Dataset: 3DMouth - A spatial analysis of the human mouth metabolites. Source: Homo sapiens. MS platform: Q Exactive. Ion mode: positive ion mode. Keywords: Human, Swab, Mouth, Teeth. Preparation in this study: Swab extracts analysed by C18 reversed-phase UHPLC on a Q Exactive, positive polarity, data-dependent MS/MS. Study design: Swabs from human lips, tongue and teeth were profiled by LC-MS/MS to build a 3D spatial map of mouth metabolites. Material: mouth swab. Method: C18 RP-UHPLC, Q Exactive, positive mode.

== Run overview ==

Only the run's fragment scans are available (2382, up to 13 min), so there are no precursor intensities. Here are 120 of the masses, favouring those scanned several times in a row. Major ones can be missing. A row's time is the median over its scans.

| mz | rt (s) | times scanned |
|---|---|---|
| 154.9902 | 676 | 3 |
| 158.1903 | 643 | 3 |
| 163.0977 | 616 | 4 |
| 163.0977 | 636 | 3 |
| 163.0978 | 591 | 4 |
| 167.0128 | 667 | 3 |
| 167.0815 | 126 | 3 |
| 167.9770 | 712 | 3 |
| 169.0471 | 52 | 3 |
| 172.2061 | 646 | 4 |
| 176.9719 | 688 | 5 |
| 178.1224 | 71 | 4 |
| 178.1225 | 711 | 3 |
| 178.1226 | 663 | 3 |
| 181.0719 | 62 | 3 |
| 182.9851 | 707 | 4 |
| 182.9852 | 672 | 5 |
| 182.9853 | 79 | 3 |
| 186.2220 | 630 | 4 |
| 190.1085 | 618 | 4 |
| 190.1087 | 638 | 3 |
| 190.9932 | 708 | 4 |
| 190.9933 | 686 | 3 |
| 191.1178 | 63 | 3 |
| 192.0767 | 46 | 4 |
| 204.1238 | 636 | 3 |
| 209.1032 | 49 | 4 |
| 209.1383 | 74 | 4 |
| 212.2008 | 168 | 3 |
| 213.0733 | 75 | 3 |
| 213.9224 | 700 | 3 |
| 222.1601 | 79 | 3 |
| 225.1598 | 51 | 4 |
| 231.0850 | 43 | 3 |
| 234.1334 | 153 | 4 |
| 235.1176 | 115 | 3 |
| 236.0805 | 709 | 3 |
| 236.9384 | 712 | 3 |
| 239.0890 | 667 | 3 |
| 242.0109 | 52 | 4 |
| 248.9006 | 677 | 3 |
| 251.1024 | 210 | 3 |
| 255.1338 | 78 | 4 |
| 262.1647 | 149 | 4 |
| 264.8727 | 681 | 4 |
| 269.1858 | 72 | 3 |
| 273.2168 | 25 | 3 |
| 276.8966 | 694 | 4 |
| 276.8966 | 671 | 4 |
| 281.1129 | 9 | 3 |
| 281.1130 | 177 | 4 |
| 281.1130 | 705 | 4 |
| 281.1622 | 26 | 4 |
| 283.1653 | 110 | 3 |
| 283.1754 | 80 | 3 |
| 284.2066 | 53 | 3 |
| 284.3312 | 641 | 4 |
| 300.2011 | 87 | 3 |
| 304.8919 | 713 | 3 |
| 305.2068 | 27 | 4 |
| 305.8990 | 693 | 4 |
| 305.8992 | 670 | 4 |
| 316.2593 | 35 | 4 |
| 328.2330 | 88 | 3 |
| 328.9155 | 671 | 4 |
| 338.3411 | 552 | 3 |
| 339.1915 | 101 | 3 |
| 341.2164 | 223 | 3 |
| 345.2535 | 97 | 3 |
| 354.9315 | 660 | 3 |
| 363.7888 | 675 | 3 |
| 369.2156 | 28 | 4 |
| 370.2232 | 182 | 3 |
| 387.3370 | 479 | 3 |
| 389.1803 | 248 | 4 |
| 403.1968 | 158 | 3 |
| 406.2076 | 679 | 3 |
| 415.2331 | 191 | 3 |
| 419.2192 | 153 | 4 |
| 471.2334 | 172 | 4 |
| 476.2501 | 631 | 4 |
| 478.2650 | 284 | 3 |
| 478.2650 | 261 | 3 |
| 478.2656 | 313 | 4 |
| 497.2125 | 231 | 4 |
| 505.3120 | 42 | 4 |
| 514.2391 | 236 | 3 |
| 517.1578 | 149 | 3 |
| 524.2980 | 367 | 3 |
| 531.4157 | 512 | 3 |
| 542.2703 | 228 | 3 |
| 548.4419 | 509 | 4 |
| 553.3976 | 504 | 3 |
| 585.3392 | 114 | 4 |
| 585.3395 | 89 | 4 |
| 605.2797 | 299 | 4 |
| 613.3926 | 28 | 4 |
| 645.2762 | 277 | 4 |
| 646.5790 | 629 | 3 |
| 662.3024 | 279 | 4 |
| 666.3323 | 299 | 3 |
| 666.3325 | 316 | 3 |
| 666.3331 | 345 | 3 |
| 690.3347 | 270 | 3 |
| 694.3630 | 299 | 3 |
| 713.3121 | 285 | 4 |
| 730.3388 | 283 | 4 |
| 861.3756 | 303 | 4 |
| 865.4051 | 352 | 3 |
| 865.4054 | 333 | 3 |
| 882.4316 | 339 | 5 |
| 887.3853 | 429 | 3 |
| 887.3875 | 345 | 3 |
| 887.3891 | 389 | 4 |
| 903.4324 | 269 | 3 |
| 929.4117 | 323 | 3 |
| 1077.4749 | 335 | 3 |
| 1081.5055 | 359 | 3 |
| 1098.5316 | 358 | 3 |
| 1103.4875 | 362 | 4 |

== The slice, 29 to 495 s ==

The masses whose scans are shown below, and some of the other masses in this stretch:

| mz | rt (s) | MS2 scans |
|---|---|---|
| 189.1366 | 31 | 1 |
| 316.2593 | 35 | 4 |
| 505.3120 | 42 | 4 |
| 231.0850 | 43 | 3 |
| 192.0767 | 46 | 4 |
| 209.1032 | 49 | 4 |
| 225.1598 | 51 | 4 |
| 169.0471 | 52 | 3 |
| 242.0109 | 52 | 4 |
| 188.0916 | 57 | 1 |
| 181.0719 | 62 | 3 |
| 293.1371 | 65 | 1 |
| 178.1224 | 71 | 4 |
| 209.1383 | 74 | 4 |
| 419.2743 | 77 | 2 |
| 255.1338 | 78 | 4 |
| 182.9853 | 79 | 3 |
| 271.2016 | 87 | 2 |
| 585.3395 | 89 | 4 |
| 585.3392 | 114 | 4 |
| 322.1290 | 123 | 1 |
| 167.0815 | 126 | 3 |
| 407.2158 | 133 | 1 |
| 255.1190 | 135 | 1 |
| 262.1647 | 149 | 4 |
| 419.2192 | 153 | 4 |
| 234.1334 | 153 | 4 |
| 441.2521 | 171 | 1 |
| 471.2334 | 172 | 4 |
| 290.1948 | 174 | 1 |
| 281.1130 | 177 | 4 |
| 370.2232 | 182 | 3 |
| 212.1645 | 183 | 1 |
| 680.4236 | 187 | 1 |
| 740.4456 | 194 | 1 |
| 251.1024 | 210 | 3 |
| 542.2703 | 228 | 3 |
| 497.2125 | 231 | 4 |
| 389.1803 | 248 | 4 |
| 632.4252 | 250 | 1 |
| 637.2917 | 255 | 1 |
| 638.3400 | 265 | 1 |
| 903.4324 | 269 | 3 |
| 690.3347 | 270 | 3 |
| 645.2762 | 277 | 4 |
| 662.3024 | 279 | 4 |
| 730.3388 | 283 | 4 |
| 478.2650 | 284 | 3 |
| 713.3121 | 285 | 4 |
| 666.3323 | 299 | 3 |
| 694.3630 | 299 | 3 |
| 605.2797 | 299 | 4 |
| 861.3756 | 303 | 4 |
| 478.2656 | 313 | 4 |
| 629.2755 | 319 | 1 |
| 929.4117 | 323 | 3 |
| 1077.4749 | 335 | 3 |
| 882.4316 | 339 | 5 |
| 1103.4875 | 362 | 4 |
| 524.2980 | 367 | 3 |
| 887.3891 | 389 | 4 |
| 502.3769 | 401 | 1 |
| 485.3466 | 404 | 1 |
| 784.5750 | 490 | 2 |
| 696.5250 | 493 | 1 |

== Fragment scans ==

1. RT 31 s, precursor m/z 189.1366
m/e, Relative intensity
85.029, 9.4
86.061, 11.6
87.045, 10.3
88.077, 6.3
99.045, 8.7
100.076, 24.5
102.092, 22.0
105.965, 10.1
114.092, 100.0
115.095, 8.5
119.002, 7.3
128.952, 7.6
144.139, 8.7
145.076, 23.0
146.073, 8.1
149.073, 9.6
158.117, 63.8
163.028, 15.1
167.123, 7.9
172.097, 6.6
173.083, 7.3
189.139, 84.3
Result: Small ions: 88.077 C4H10NO+, 86.061 C4H8NO+. No formula scored well. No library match.

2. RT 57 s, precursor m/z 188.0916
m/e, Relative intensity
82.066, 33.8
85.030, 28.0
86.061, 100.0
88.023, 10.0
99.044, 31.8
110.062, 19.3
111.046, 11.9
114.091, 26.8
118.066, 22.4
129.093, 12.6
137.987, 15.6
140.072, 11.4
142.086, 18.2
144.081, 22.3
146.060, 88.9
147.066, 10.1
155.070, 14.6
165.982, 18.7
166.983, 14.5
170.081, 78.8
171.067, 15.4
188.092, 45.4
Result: Ion C8H14NO4+, likely [M+H]+ of C8H13NO4; structure open.
Peak assignments: 82.066 C5H8N+; 85.030 C4H5O2+; 86.061 C4H8NO+; 99.044 C5H7O2+ (C3H7NO2 lost); 110.062 C6H8NO+ (C2H6O3 lost); 111.046 C6H7O2+ (C2H7NO2 lost); 114.091 C6H12NO+ (C2H2O3 lost); 129.093 C7H13O2+ (CHNO2 lost); 140.072 C7H10NO2+ (CH4O2 lost); 142.086 C7H12NO2+ (CH2O2 lost); 170.081 C8H12NO3+ (H2O lost); 171.067 C8H11O4+ (NH3 lost); 188.092 precursor

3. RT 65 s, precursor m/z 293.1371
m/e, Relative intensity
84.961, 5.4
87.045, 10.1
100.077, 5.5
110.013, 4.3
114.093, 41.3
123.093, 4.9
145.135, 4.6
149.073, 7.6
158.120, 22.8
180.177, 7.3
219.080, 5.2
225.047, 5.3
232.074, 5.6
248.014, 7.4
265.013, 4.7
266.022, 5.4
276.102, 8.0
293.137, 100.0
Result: Best ion formula, uncertain: C12H17N6O3+. Another ion of the same compound would help confirm this.
Peak assignments: 87.045 C4H7O2+; 100.077 C5H10NO+; 114.093 C6H12NO+; 123.093 C7H11N2+; 149.073 C8H9N2O+; 232.074 C11H10N3O3+ (CH7N3 lost); 293.137 precursor

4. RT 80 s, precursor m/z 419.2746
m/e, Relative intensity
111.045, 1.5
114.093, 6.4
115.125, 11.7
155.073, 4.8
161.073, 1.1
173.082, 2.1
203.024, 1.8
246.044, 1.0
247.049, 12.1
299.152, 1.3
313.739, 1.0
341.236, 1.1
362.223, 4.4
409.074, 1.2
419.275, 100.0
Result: Small ions: 115.125 C6H15N2+, 114.093 C6H12NO+. No formula scored well. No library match.

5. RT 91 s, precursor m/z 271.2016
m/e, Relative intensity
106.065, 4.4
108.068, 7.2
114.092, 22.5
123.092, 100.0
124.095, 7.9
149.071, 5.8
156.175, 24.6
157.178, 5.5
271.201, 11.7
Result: Best ion formula, uncertain: C14H27N2O3+.
Peak assignments: 106.065 C7H8N+; 114.092 C6H12NO+; 123.092 C7H11N2+; 149.071 C8H9N2O+; 156.175 C10H22N+; 271.201 precursor

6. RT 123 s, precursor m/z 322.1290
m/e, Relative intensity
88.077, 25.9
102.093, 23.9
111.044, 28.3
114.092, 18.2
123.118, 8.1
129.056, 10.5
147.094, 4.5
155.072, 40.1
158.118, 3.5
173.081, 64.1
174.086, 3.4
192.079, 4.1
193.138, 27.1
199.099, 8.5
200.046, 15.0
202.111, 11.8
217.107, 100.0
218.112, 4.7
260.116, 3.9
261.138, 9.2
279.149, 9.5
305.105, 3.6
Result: Candidate ion formulas, none certain: C16H20NO6+ 0.86. Under C16H20NO6+: assigned ions: 217.107 C10H17O5+, 173.081 C8H13O4+, 129.056 C6H9O3+, 123.118 C9H15+, 111.044 C6H7O2+. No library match.

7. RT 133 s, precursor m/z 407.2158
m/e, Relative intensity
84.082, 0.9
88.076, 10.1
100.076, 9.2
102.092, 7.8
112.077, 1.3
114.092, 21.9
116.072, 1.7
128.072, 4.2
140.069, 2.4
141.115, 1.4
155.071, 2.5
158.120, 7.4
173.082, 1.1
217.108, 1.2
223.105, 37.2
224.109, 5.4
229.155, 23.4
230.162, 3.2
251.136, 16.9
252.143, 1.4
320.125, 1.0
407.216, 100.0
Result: Ion C19H32N2NaO6+, likely [M+Na]+ of C19H32N2O6; structure open. Another ion of the same compound would help confirm this.
Peak assignments: 88.076 C4H10NO+; 100.076 C5H10NO+; 102.092 C5H12NO+; 114.092 C6H12NO+; 116.072 C5H10NO2+; 128.072 C6H10NO2+; 140.069 C5H11NNaO2+; 158.120 C8H16NO2+; 223.105 C9H16N2NaO3+; 251.136 C11H20N2NaO3+; 407.216 precursor

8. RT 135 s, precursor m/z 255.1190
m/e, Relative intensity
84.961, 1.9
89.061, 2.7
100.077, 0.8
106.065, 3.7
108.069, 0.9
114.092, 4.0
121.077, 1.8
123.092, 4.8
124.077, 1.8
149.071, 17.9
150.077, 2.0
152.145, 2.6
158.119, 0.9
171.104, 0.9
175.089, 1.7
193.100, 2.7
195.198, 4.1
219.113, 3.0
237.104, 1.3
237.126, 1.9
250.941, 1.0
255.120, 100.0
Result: Small ions: 152.145 C10H18N+, 89.061 C4H9O2+. No formula scored well. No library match.

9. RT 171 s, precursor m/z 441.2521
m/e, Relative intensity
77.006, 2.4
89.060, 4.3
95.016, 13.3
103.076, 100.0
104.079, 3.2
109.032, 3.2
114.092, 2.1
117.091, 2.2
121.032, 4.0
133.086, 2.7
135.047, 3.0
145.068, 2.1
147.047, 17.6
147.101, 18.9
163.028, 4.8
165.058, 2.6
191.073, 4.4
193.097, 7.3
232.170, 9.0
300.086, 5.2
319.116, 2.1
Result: Best ion formula, uncertain: C20H41O8S+.
Peak assignments: 89.060 C4H9O2+; 95.016 C2H7O2S+; 103.076 C5H11O2+; 121.032 C4H9O2S+; 147.047 C6H11O2S+; 147.101 C7H15O3+; 191.073 C8H15O3S+
Chance of each structure for C20H40O8S [M+H]+: COCCOCCOCCSCCOCCOCCOCCC(=O)OC(C)(C)C (37%); other (63%)

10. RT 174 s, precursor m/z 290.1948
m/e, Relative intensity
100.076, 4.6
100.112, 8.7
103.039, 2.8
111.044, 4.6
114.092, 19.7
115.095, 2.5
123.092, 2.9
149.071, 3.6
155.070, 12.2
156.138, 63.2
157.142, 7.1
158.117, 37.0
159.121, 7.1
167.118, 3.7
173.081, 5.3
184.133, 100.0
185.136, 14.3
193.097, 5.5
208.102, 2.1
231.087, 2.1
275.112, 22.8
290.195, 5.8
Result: Small ions: 100.112 C6H14N+. Candidate ion formulas, none certain: C14H28NO5+ 0.26. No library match.

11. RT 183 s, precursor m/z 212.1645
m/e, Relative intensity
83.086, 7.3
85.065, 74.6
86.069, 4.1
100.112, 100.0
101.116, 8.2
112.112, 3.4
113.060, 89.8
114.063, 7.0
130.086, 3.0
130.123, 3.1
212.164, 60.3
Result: Ion C12H22NO2+, likely [M+H]+ of C12H21NO2; structure open.
Peak assignments: 83.086 C6H11+; 85.065 C5H9O+; 100.112 C6H14N+; 113.060 C6H9O2+ (C6H13N lost); 212.164 precursor

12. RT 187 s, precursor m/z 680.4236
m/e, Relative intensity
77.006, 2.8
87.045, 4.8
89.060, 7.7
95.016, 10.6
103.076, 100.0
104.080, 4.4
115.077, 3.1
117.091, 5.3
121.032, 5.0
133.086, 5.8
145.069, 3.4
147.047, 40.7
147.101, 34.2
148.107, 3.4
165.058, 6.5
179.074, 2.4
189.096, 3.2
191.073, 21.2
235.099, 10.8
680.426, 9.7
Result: Best ion formula, uncertain: C30H66NO13S+.
Peak assignments: 87.045 C4H7O2+; 89.060 C4H9O2+; 95.016 C2H7O2S+; 103.076 C5H11O2+; 117.091 C6H13O2+; 121.032 C4H9O2S+; 133.086 C6H13O3+; 147.047 C6H11O2S+; 147.101 C7H15O3+; 165.058 C6H13O3S+; 191.073 C8H15O3S+; 680.426 precursor

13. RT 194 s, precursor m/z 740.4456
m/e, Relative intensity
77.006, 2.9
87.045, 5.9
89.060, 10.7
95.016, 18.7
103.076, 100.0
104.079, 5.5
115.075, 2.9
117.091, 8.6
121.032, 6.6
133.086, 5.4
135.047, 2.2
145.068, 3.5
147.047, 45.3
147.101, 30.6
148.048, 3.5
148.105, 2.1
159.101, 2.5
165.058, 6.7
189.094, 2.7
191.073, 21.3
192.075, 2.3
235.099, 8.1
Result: Small ions: 89.060 C4H9O2+, 87.045 C4H7O2+. No formula scored well. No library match.

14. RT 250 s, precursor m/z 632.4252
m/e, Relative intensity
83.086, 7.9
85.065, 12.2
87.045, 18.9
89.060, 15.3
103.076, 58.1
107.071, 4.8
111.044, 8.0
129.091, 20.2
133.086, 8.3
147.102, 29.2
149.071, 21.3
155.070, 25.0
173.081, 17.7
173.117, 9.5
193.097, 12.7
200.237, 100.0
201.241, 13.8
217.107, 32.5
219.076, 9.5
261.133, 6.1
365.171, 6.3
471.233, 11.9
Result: Best ion formula, uncertain: C29H62NO13+. A better scan would help confirm this.
Peak assignments: 83.086 C6H11+; 85.065 C5H9O+; 87.045 C4H7O2+; 89.060 C4H9O2+; 103.076 C5H11O2+; 107.071 C4H11O3+; 111.044 C6H7O2+; 129.091 C7H13O2+; 133.086 C6H13O3+; 147.102 C7H15O3+; 173.081 C8H13O4+; 173.117 C9H17O3+; 200.237 C13H30N+; 217.107 C10H17O5+; 261.133 C12H21O6+

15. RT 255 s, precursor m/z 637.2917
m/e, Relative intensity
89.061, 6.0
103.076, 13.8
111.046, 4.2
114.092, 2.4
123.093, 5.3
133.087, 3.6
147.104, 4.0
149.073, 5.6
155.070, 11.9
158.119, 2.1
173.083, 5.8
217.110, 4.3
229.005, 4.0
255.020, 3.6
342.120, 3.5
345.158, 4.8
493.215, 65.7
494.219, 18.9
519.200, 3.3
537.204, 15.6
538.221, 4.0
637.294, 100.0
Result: Small ions: 123.093 C7H11N2+, 89.061 C4H9O2+. No formula scored well. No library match.

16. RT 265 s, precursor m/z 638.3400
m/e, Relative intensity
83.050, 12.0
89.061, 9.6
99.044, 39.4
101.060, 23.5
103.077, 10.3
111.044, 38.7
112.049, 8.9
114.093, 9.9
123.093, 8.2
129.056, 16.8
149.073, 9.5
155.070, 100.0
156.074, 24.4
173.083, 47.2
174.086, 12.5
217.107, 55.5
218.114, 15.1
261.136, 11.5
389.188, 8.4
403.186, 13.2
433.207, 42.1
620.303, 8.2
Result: Small ions: 123.093 C7H11N2+, 89.061 C4H9O2+. No formula scored well. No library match.

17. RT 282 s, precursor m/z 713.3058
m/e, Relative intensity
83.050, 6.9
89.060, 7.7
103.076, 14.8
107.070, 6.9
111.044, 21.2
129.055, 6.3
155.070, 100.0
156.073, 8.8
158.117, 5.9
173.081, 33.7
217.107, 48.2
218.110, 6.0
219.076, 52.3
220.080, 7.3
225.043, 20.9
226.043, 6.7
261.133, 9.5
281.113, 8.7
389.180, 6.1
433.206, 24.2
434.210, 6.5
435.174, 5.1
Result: Small ions: 107.070 C4H11O3+, 89.060 C4H9O2+. No formula scored well. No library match.

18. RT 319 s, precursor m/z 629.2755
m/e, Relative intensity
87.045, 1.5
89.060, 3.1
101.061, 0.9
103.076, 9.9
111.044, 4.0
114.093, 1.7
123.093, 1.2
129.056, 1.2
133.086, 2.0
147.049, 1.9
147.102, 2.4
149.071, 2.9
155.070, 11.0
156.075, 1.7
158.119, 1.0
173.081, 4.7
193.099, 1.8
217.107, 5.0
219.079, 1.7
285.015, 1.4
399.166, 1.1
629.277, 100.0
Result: Ion C28H46NaO14+, likely [M+Na]+ of C28H46O14; structure open. Another ion of the same compound would help confirm this.
Peak assignments: 87.045 C4H7O2+; 89.060 C4H9O2+; 101.061 C5H9O2+; 103.076 C5H11O2+; 111.044 C6H7O2+; 129.056 C6H9O3+; 133.086 C6H13O3+; 147.102 C7H15O3+; 173.081 C8H13O4+; 629.277 precursor

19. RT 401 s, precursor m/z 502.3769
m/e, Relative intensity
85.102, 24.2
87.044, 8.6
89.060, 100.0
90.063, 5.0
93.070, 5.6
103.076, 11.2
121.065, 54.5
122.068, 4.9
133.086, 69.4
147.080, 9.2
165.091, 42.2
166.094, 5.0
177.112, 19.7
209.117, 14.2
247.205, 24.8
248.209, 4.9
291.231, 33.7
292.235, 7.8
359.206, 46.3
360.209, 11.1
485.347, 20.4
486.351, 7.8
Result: Ion C27H52NO7+, likely [M+NH4]+ of C27H48O7; structure open. Likely class: Benzene and substituted derivatives.
Peak assignments: 85.102 C6H13+; 87.044 C4H7O2+; 93.070 C7H9+; 103.076 C5H11O2+; 121.065 C8H9O+; 147.080 C10H11O+; 165.091 C10H13O2+; 209.117 C12H17O3+; 247.205 C17H27O+; 359.206 C18H31O7+; 485.347 C27H49O7+ (NH3 lost)
Chance of each structure for C27H48O7 [M+NH4]+: CCCCCCC(C)(C)c1ccc(OCCOCCOCCOCCOCCOCCO)cc1 (21%); CCCCCCCCCc1ccc(OCCOCCOCCOCCOCCOCCO)cc1 (14%); other (65%)

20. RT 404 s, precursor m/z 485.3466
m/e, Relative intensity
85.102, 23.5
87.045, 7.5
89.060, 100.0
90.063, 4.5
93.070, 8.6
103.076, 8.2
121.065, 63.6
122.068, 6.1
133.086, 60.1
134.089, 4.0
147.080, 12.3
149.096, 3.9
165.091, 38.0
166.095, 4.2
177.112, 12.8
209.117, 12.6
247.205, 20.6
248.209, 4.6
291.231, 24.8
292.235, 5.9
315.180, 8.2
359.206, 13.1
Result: Elutes with scan 19, and together they fit one molecule, C27H48O7, as [M+NH4]+ there and [M+H]+ here. [M+H]+ of C27H48O7; a weak lead is CCCCCCCCCc1ccc(OCCOCCOCCOCCOCCOCCO)cc1 or something close to it.
Peak assignments: 85.102 C6H13+; 87.045 C4H7O2+; 93.070 C7H9+; 103.076 C5H11O2+; 121.065 C8H9O+; 147.080 C10H11O+; 165.091 C10H13O2+; 209.117 C12H17O3+; 247.205 C17H27O+; 291.231 C19H31O2+; 315.180 C16H27O6+; 359.206 C18H31O7+
Chance of each structure for C27H48O7 [M+H]+: CCCCCCCCCc1ccc(OCCOCCOCCOCCOCCOCCO)cc1 (12%); CCCCCCC(C)(C)c1ccc(OCCOCCOCCOCCOCCOCCO)cc1 (12%); other (76%)

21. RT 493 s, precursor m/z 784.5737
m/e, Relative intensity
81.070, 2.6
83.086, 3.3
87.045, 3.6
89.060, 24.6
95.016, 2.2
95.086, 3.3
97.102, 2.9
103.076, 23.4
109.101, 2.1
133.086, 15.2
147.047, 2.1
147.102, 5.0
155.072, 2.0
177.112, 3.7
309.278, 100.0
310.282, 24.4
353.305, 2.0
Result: Ion C40H82NO13+, likely [M+NH4]+ of C40H78O13; structure open.
Peak assignments: 89.060 C4H9O2+; 103.076 C5H11O2+; 133.086 C6H13O3+; 147.102 C7H15O3+; 309.278 C20H37O2+
Chance of each structure for C40H78O13 [M+NH4]+: CCCCCCCCC=CCCCCCCCC(=O)OCCOCCOCCOCCOCCOCCOCCOCCOCCOCCOCCO (in silico) (11%); other (89%)

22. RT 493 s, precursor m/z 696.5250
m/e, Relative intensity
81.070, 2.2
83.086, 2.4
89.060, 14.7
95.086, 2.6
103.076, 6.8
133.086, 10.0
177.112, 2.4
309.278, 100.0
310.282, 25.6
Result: [M+NH4]+ of C36H70O11; a weak lead is CCCCCCCCC=CCCCCCCCC(=O)OCCOCCOCCOCCOCCOCCOCCOCCOCCO or something close to it. Likely class: Fatty Acyls.
Peak assignments: 89.060 C4H9O2+; 103.076 C5H11O2+; 133.086 C6H13O3+; 309.278 C20H37O2+

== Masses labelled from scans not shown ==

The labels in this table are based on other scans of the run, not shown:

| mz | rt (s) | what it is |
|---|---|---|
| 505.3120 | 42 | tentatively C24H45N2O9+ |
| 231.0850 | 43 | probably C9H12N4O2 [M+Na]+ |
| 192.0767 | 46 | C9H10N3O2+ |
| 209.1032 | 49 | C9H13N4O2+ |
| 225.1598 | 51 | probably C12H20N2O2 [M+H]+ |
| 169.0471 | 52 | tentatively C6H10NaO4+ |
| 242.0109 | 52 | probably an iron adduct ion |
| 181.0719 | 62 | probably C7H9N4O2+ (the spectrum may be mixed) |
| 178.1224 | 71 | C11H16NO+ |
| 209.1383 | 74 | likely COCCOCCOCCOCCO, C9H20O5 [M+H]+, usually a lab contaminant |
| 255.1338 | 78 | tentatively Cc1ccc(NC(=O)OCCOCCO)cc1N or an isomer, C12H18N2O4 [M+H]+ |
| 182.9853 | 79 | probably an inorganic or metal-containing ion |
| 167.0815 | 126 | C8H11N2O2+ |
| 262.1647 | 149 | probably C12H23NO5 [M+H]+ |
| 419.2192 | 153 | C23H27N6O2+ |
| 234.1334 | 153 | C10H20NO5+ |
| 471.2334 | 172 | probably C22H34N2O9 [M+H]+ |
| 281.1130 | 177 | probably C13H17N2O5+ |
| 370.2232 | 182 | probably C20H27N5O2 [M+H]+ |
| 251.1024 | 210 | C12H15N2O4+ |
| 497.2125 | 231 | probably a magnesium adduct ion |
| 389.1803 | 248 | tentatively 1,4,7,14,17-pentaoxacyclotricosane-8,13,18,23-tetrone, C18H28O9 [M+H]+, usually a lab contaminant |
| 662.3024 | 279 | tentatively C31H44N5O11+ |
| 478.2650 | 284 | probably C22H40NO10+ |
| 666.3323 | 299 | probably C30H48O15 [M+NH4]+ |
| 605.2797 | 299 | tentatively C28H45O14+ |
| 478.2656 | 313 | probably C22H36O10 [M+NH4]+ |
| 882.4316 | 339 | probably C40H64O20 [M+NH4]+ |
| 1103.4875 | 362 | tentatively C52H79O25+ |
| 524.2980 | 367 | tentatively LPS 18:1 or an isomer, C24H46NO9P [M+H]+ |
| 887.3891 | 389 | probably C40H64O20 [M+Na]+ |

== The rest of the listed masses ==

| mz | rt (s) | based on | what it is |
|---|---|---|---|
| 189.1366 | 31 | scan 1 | unlabelled |
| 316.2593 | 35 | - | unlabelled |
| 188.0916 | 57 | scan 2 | probably C8H13NO4 [M+H]+ |
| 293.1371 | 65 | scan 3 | tentatively C12H17N6O3+ |
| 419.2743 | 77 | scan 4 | unlabelled |
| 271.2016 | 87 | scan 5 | tentatively C14H27N2O3+ |
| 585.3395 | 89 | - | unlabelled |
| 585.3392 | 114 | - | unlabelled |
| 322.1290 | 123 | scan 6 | unlabelled |
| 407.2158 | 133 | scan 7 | probably C19H32N2O6 [M+Na]+ |
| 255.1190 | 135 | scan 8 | unlabelled |
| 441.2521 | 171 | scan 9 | tentatively C20H41O8S+, in a PEG-type series, so probably a contaminant |
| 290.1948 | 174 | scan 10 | unlabelled |
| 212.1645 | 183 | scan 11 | probably C12H21NO2 [M+H]+ |
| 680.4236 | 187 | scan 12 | tentatively C30H66NO13S+ |
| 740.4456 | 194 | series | likely an ethoxylated polymer, one of a series with steps of C2H4O |
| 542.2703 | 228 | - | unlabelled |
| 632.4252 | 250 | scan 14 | tentatively C29H62NO13+ |
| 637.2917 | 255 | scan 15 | unlabelled |
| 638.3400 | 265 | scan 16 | unlabelled |
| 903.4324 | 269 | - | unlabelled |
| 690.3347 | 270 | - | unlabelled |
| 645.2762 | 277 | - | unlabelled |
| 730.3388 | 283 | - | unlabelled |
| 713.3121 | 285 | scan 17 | unlabelled |
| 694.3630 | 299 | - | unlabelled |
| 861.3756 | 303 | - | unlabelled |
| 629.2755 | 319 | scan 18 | probably C28H46O14 [M+Na]+ |
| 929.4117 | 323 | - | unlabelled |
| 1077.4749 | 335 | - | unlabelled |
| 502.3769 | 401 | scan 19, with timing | probably [M+NH4]+ of the molecule that gives 485.3466 (tentatively CCCCCCCCCc1ccc(OCCOCCOCCOCCOCCOCCO)cc1 or an isomer), usually a lab contaminant |
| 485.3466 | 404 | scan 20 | tentatively CCCCCCCCCc1ccc(OCCOCCOCCOCCOCCOCCO)cc1 or an isomer, C27H48O7 [M+H]+, usually a lab contaminant |
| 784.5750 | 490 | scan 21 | probably C40H78O13 [M+NH4]+, in a PEG-type series, so probably a contaminant |
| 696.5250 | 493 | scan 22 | tentatively CCCCCCCCC=CCCCCCCCC(=O)OCCOCCOCCOCCOCCOCCOCCOCCOCCO or an isomer, C36H70O11 [M+NH4]+, usually a lab contaminant |

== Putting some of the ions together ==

- At 404 s, 2 masses probably come from one molecule, tentatively CCCCCCCCCc1ccc(OCCOCCOCCOCCOCCOCCO)cc1 or an isomer (C27H48O7), usually a lab contaminant: 485.3466 [M+H]+ and 502.3769 [M+NH4]+.